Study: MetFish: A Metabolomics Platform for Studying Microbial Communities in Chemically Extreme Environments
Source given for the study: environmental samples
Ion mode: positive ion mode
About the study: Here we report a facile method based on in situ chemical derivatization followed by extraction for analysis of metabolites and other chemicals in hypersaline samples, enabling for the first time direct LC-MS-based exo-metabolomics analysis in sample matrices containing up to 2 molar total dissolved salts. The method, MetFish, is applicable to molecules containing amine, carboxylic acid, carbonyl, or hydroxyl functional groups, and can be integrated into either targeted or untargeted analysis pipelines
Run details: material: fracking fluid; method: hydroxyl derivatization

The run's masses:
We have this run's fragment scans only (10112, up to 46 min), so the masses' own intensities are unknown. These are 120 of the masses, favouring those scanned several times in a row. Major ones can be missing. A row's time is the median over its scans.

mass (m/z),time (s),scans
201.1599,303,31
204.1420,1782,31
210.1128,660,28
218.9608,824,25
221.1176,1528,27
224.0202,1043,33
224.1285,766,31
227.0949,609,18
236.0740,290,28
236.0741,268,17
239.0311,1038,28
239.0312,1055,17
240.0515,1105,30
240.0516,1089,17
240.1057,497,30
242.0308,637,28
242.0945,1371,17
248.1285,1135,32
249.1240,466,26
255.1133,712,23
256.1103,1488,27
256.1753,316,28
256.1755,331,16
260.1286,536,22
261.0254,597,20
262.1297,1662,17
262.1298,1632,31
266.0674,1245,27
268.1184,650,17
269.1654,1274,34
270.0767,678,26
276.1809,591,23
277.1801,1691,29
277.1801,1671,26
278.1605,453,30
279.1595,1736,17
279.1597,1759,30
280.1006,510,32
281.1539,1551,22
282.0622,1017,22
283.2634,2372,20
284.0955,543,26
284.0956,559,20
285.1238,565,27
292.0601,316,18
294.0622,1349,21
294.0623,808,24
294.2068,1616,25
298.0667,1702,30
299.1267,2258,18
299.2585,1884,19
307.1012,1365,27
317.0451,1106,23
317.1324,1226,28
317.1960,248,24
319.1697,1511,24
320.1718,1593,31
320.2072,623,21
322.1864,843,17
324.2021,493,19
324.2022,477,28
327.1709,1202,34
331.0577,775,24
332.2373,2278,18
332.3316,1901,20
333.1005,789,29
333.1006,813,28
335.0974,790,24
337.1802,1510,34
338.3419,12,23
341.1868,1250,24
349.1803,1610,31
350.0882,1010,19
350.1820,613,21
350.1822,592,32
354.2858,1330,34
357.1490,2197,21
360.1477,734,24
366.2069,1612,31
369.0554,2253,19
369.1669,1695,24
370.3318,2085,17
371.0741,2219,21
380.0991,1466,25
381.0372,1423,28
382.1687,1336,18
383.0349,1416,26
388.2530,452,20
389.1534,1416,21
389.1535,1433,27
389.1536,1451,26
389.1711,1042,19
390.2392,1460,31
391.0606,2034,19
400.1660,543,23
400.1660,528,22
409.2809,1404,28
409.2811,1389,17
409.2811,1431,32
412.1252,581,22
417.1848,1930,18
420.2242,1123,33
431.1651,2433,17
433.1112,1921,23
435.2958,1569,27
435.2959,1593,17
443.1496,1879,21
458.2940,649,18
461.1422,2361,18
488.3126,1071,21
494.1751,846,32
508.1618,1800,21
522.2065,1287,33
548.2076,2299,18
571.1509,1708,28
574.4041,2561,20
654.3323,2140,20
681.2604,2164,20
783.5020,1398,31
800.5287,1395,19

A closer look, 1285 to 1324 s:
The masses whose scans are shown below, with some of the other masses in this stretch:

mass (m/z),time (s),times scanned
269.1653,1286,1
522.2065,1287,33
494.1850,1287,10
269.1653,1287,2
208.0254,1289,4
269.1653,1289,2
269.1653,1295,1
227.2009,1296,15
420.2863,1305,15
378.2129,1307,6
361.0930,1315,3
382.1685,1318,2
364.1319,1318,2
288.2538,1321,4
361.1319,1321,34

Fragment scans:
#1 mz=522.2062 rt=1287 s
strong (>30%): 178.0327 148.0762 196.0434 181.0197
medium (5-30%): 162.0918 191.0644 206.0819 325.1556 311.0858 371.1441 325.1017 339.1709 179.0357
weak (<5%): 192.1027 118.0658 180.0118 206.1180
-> Ion formula probably C28H32N3O5S+.
Annotated peaks:
118.0658 C8H8N+
148.0762 C9H10NO+
162.0918 C10H12NO+
178.0327 C9H8NOS+
181.0197 C8H7NO2S+•
191.0644 C10H11N2S+
192.1027 C11H14NO2+
196.0434 C9H10NO2S+
206.0819 C11H12NO3+
311.0858 C17H15N2O2S+
325.1017 C18H17N2O2S+
325.1556 C19H21N2O3+
371.1441 C20H23N2O3S+

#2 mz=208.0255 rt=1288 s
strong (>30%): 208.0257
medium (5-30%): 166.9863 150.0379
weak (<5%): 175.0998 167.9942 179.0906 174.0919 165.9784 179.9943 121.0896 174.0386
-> Likely formula C10H9NS2 ([M+H]+, ion C10H10NS2+). Class: Benzothiazoles.
Ranked candidates for C10H9NS2 [M+H]+:
6% 2-cyclopropylsulfanyl-1,3-benzothiazole, c1ccc2sc(SC3CC3)nc2c1
6% 2-prop-2-enylsulfanyl-1,3-benzothiazole, C=CCSc1nc2ccccc2s1
88% none of these
Annotated peaks:
150.0379 C8H8NS+ (loss of C2H2S)
165.9784 C7H4NS2+ (loss of C3H6)
166.9863 C7H5NS2+•
167.9942 C7H6NS2+ (loss of C3H4)
179.9943 C8H6NS2+ (loss of C2H4)
208.0257 C10H10NS2+ precursor

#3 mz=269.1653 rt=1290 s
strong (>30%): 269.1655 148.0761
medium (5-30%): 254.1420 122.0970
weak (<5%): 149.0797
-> Likely formula C17H20N2O ([M+H]+, ion C17H21N2O+). Class: Benzene and substituted derivatives.
Annotated peaks:
122.0970 C8H12N+
148.0761 C9H10NO+
254.1420 C16H18N2O+•
269.1655 C17H21N2O+ precursor

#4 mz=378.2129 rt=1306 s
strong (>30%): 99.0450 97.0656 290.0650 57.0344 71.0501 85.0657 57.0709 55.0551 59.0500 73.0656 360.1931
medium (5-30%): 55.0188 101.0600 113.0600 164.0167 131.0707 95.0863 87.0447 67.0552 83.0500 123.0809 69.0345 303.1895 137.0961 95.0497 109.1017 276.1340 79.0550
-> Likely formula C17H28O8 ([M+NH4]+, ion C17H32NO8+).
Ranked candidates for C17H28O8 [M+NH4]+:
17% C(OCC(COCC1CO1)(COCC1CO1)COCC1CO1)C1CO1
83% none of these
Annotated peaks:
55.0188 C3H3O+
55.0551 C4H7+
57.0344 C3H5O+
57.0709 C4H9+
59.0500 C3H7O+
67.0552 C5H7+
69.0345 C4H5O+
71.0501 C4H7O+
73.0656 C4H9O+
79.0550 C6H7+
83.0500 C5H7O+
85.0657 C5H9O+
87.0447 C4H7O2+
95.0497 C6H7O+
95.0863 C7H11+
97.0656 C6H9O+
99.0450 C5H7O2+
101.0600 C5H9O2+
109.1017 C8H13+
113.0600 C6H9O2+
123.0809 C8H11O+
131.0707 C6H11O3+
137.0961 C9H13O+

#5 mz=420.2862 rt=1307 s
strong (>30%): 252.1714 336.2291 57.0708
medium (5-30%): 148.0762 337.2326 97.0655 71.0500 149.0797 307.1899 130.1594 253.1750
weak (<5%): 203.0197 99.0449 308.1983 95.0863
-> Likely formula C23H37N3O4 ([M+H]+, ion C23H38N3O4+).
Ranked candidates for C23H37N3O4 [M+H]+:
10% CCOc1c(NC(=O)C(C)(C)C)cc(NC(=O)C(C)(C)C)cc1NC(=O)C(C)(C)C (in silico)
90% none of these
Annotated peaks:
57.0708 C4H9+
71.0500 C4H7O+
97.0655 C6H9O+
99.0449 C5H7O2+
130.1594 C8H20N+
148.0762 C9H10NO+
252.1714 C13H22N3O2+
308.1983 C16H26N3O3+
336.2291 C18H30N3O3+ (loss of C5H8O)

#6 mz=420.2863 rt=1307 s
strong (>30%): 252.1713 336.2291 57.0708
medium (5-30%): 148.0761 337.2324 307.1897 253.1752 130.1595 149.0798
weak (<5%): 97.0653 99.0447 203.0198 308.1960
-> Likely formula C23H37N3O4 ([M+H]+, ion C23H38N3O4+).
Ranked candidates for C23H37N3O4 [M+H]+:
10% CCOc1c(NC(=O)C(C)(C)C)cc(NC(=O)C(C)(C)C)cc1NC(=O)C(C)(C)C (in silico)
90% none of these
Annotated peaks:
57.0708 C4H9+
97.0653 C6H9O+
130.1595 C8H20N+
148.0761 C9H10NO+
252.1713 C13H22N3O2+
336.2291 C18H30N3O3+ (loss of C5H8O)

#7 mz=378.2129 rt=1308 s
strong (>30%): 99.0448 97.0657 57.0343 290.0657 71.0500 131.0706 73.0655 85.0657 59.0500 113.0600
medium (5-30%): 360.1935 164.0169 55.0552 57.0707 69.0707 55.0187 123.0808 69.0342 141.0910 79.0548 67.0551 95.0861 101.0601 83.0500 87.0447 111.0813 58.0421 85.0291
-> Likely formula C17H28O8 ([M+NH4]+, ion C17H32NO8+).
Ranked candidates for C17H28O8 [M+NH4]+:
17% C(OCC(COCC1CO1)(COCC1CO1)COCC1CO1)C1CO1
83% none of these
Annotated peaks:
55.0187 C3H3O+
55.0552 C4H7+
57.0343 C3H5O+
57.0707 C4H9+
59.0500 C3H7O+
67.0551 C5H7+
69.0342 C4H5O+
69.0707 C5H9+
71.0500 C4H7O+
73.0655 C4H9O+
79.0548 C6H7+
83.0500 C5H7O+
85.0291 C4H5O2+
85.0657 C5H9O+
87.0447 C4H7O2+
95.0861 C7H11+
97.0657 C6H9O+
99.0448 C5H7O2+
101.0601 C5H9O2+
111.0813 C7H11O+
113.0600 C6H9O2+
123.0808 C8H11O+
131.0706 C6H11O3+
141.0910 C8H13O2+

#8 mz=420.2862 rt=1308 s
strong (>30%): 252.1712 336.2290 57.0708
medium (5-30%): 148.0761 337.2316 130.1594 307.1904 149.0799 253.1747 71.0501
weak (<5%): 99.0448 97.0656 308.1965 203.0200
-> Likely formula C23H37N3O4 ([M+H]+, ion C23H38N3O4+).
Ranked candidates for C23H37N3O4 [M+H]+:
10% CCOc1c(NC(=O)C(C)(C)C)cc(NC(=O)C(C)(C)C)cc1NC(=O)C(C)(C)C (in silico)
90% none of these
Annotated peaks:
57.0708 C4H9+
71.0501 C4H7O+
97.0656 C6H9O+
99.0448 C5H7O2+
130.1594 C8H20N+
148.0761 C9H10NO+
252.1712 C13H22N3O2+
336.2290 C18H30N3O3+ (loss of C5H8O)

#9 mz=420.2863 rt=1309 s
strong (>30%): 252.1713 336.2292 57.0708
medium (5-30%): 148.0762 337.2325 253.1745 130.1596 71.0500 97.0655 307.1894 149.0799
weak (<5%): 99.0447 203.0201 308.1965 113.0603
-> Likely formula C23H37N3O4 ([M+H]+, ion C23H38N3O4+).
Ranked candidates for C23H37N3O4 [M+H]+:
10% CCOc1c(NC(=O)C(C)(C)C)cc(NC(=O)C(C)(C)C)cc1NC(=O)C(C)(C)C (in silico)
90% none of these
Annotated peaks:
57.0708 C4H9+
71.0500 C4H7O+
97.0655 C6H9O+
99.0447 C5H7O2+
130.1596 C8H20N+
148.0762 C9H10NO+
252.1713 C13H22N3O2+
336.2292 C18H30N3O3+ (loss of C5H8O)

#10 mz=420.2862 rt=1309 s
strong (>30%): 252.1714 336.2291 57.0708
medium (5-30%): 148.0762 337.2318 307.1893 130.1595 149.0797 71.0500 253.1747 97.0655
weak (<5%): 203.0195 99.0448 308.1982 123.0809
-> Likely formula C23H37N3O4 ([M+H]+, ion C23H38N3O4+).
Ranked candidates for C23H37N3O4 [M+H]+:
10% CCOc1c(NC(=O)C(C)(C)C)cc(NC(=O)C(C)(C)C)cc1NC(=O)C(C)(C)C (in silico)
90% none of these
Annotated peaks:
57.0708 C4H9+
71.0500 C4H7O+
97.0655 C6H9O+
99.0448 C5H7O2+
130.1595 C8H20N+
148.0762 C9H10NO+
252.1714 C13H22N3O2+
308.1982 C16H26N3O3+
336.2291 C18H30N3O3+ (loss of C5H8O)

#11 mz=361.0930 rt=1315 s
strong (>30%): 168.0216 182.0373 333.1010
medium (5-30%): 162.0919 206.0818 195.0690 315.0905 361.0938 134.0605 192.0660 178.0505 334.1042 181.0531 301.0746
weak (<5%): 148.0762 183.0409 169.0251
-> Formula candidates: C19H13N4O4+ 0.14.

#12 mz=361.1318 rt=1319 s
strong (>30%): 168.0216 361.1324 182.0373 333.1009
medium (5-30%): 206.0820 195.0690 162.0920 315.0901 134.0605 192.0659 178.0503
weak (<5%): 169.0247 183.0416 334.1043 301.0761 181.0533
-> Likely formula C19H21ClN2O3 ([M+H]+, ion C19H22ClN2O3+). Class: Benzene and substituted derivatives.
Ranked candidates for C19H21ClN2O3 [M+H]+:
16% CCOC(=O)c1ccc(N(C)C(=O)c2ccc(N(C)C)c(Cl)c2)cc1 (in silico)
84% none of these
Annotated peaks:
134.0605 C8H8NO+
162.0920 C10H12NO+
168.0216 C8H7ClNO+
178.0503 C9H8NO3+
182.0373 C9H9ClNO+
192.0659 C10H10NO3+
195.0690 C10H12ClN2+
206.0820 C11H12NO3+
333.1009 C17H18ClN2O3+ (loss of C2H4)
361.1324 C19H22ClN2O3+ precursor

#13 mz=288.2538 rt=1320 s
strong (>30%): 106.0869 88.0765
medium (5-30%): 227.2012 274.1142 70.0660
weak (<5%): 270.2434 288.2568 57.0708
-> [M+H]+ of Lauryl diethanolamide (C16H33NO3); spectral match. CCCCCCCCCCCC(=O)N(CCO)CCO Chain, branch and double-bond positions are not determined. (Fatty Acyls).
Annotated peaks:
57.0708 C4H9+
70.0660 C4H8N+
88.0765 C4H10NO+
106.0869 C4H12NO2+
227.2012 C14H27O2+ (loss of C2H7NO)
270.2434 C16H32NO2+ (loss of H2O)
288.2568 C16H34NO3+ precursor

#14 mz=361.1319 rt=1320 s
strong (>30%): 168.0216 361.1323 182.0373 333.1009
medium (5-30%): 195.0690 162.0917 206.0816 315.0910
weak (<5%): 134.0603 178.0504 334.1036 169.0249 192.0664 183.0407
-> Likely formula C19H21ClN2O3 ([M+H]+, ion C19H22ClN2O3+). Class: Benzene and substituted derivatives.
Ranked candidates for C19H21ClN2O3 [M+H]+:
16% CCOC(=O)c1ccc(N(C)C(=O)c2ccc(N(C)C)c(Cl)c2)cc1 (in silico)
84% none of these
Annotated peaks:
134.0603 C8H8NO+
162.0917 C10H12NO+
168.0216 C8H7ClNO+
178.0504 C9H8NO3+
182.0373 C9H9ClNO+
192.0664 C10H10NO3+
195.0690 C10H12ClN2+
206.0816 C11H12NO3+
315.0910 C17H16ClN2O2+ (loss of C2H6O)
333.1009 C17H18ClN2O3+ (loss of C2H4)
361.1323 C19H22ClN2O3+ precursor

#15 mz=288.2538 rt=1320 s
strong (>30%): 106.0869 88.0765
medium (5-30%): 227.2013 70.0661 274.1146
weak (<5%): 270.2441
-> Level 2: Lauryl diethanolamide | C16H33NO3 | [M+H]+ | CCCCCCCCCCCC(=O)N(CCO)CCO Branching and double-bond position are not determined by this spectrum. Compound class: Lipids and lipid-like molecules > Fatty Acyls.
Annotated peaks:
70.0661 C4H8N+
88.0765 C4H10NO+
106.0869 C4H12NO2+
227.2013 C14H27O2+ (loss of C2H7NO)
270.2441 C16H32NO2+ (loss of H2O)

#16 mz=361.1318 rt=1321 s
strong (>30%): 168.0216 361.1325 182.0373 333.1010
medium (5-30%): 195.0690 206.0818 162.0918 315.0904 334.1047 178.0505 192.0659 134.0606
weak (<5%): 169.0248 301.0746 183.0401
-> Likely formula C19H21ClN2O3 ([M+H]+, ion C19H22ClN2O3+). Class: Benzene and substituted derivatives.
Ranked candidates for C19H21ClN2O3 [M+H]+:
16% CCOC(=O)c1ccc(N(C)C(=O)c2ccc(N(C)C)c(Cl)c2)cc1 (in silico)
84% none of these
Annotated peaks:
134.0606 C8H8NO+
162.0918 C10H12NO+
168.0216 C8H7ClNO+
178.0505 C9H8NO3+
182.0373 C9H9ClNO+
192.0659 C10H10NO3+
195.0690 C10H12ClN2+
206.0818 C11H12NO3+
315.0904 C17H16ClN2O2+ (loss of C2H6O)
333.1010 C17H18ClN2O3+ (loss of C2H4)
361.1325 C19H22ClN2O3+ precursor

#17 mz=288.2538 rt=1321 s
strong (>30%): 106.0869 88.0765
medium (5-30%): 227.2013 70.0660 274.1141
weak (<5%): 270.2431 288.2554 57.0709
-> [M+H]+ of Lauryl diethanolamide (C16H33NO3); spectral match. CCCCCCCCCCCC(=O)N(CCO)CCO Branching and double-bond position are not determined by this spectrum. Class: Fatty Acyls.
Annotated peaks:
57.0709 C4H9+
70.0660 C4H8N+
88.0765 C4H10NO+
106.0869 C4H12NO2+
227.2013 C14H27O2+ (loss of C2H7NO)
288.2554 C16H34NO3+ precursor

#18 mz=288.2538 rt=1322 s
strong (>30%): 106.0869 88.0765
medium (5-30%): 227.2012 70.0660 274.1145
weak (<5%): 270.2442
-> Level 2: Lauryl diethanolamide | C16H33NO3 | [M+H]+ | CCCCCCCCCCCC(=O)N(CCO)CCO Branching and double-bond position are not determined by this spectrum. Belongs to Fatty Acyls.
Annotated peaks:
70.0660 C4H8N+
88.0765 C4H10NO+
106.0869 C4H12NO2+
227.2012 C14H27O2+ (loss of C2H7NO)
270.2442 C16H32NO2+ (loss of H2O)

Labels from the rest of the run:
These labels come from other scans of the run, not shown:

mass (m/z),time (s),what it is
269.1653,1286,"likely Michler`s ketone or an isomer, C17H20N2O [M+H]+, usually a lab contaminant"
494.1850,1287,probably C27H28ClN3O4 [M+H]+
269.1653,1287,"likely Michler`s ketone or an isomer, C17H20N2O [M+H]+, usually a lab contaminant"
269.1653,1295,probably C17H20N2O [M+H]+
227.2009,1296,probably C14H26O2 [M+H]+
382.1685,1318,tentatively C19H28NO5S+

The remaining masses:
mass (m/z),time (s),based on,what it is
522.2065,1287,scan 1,tentatively C28H32N3O5S+
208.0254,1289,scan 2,probably C10H9NS2 [M+H]+
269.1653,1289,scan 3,probably C17H20N2O [M+H]+
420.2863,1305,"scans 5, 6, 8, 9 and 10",probably C23H37N3O4 [M+H]+
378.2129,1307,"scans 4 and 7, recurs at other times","probably C17H28O8 [M+NH4]+ (perhaps background, or a peak's tail)"
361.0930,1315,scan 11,unlabelled
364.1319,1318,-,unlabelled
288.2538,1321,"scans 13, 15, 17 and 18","putatively Lauryl diethanolamide or an isomer, C16H33NO3 [M+H]+, usually a lab contaminant"
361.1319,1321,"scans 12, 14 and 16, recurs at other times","probably C19H21ClN2O3 [M+H]+ (perhaps background, or a peak's tail)"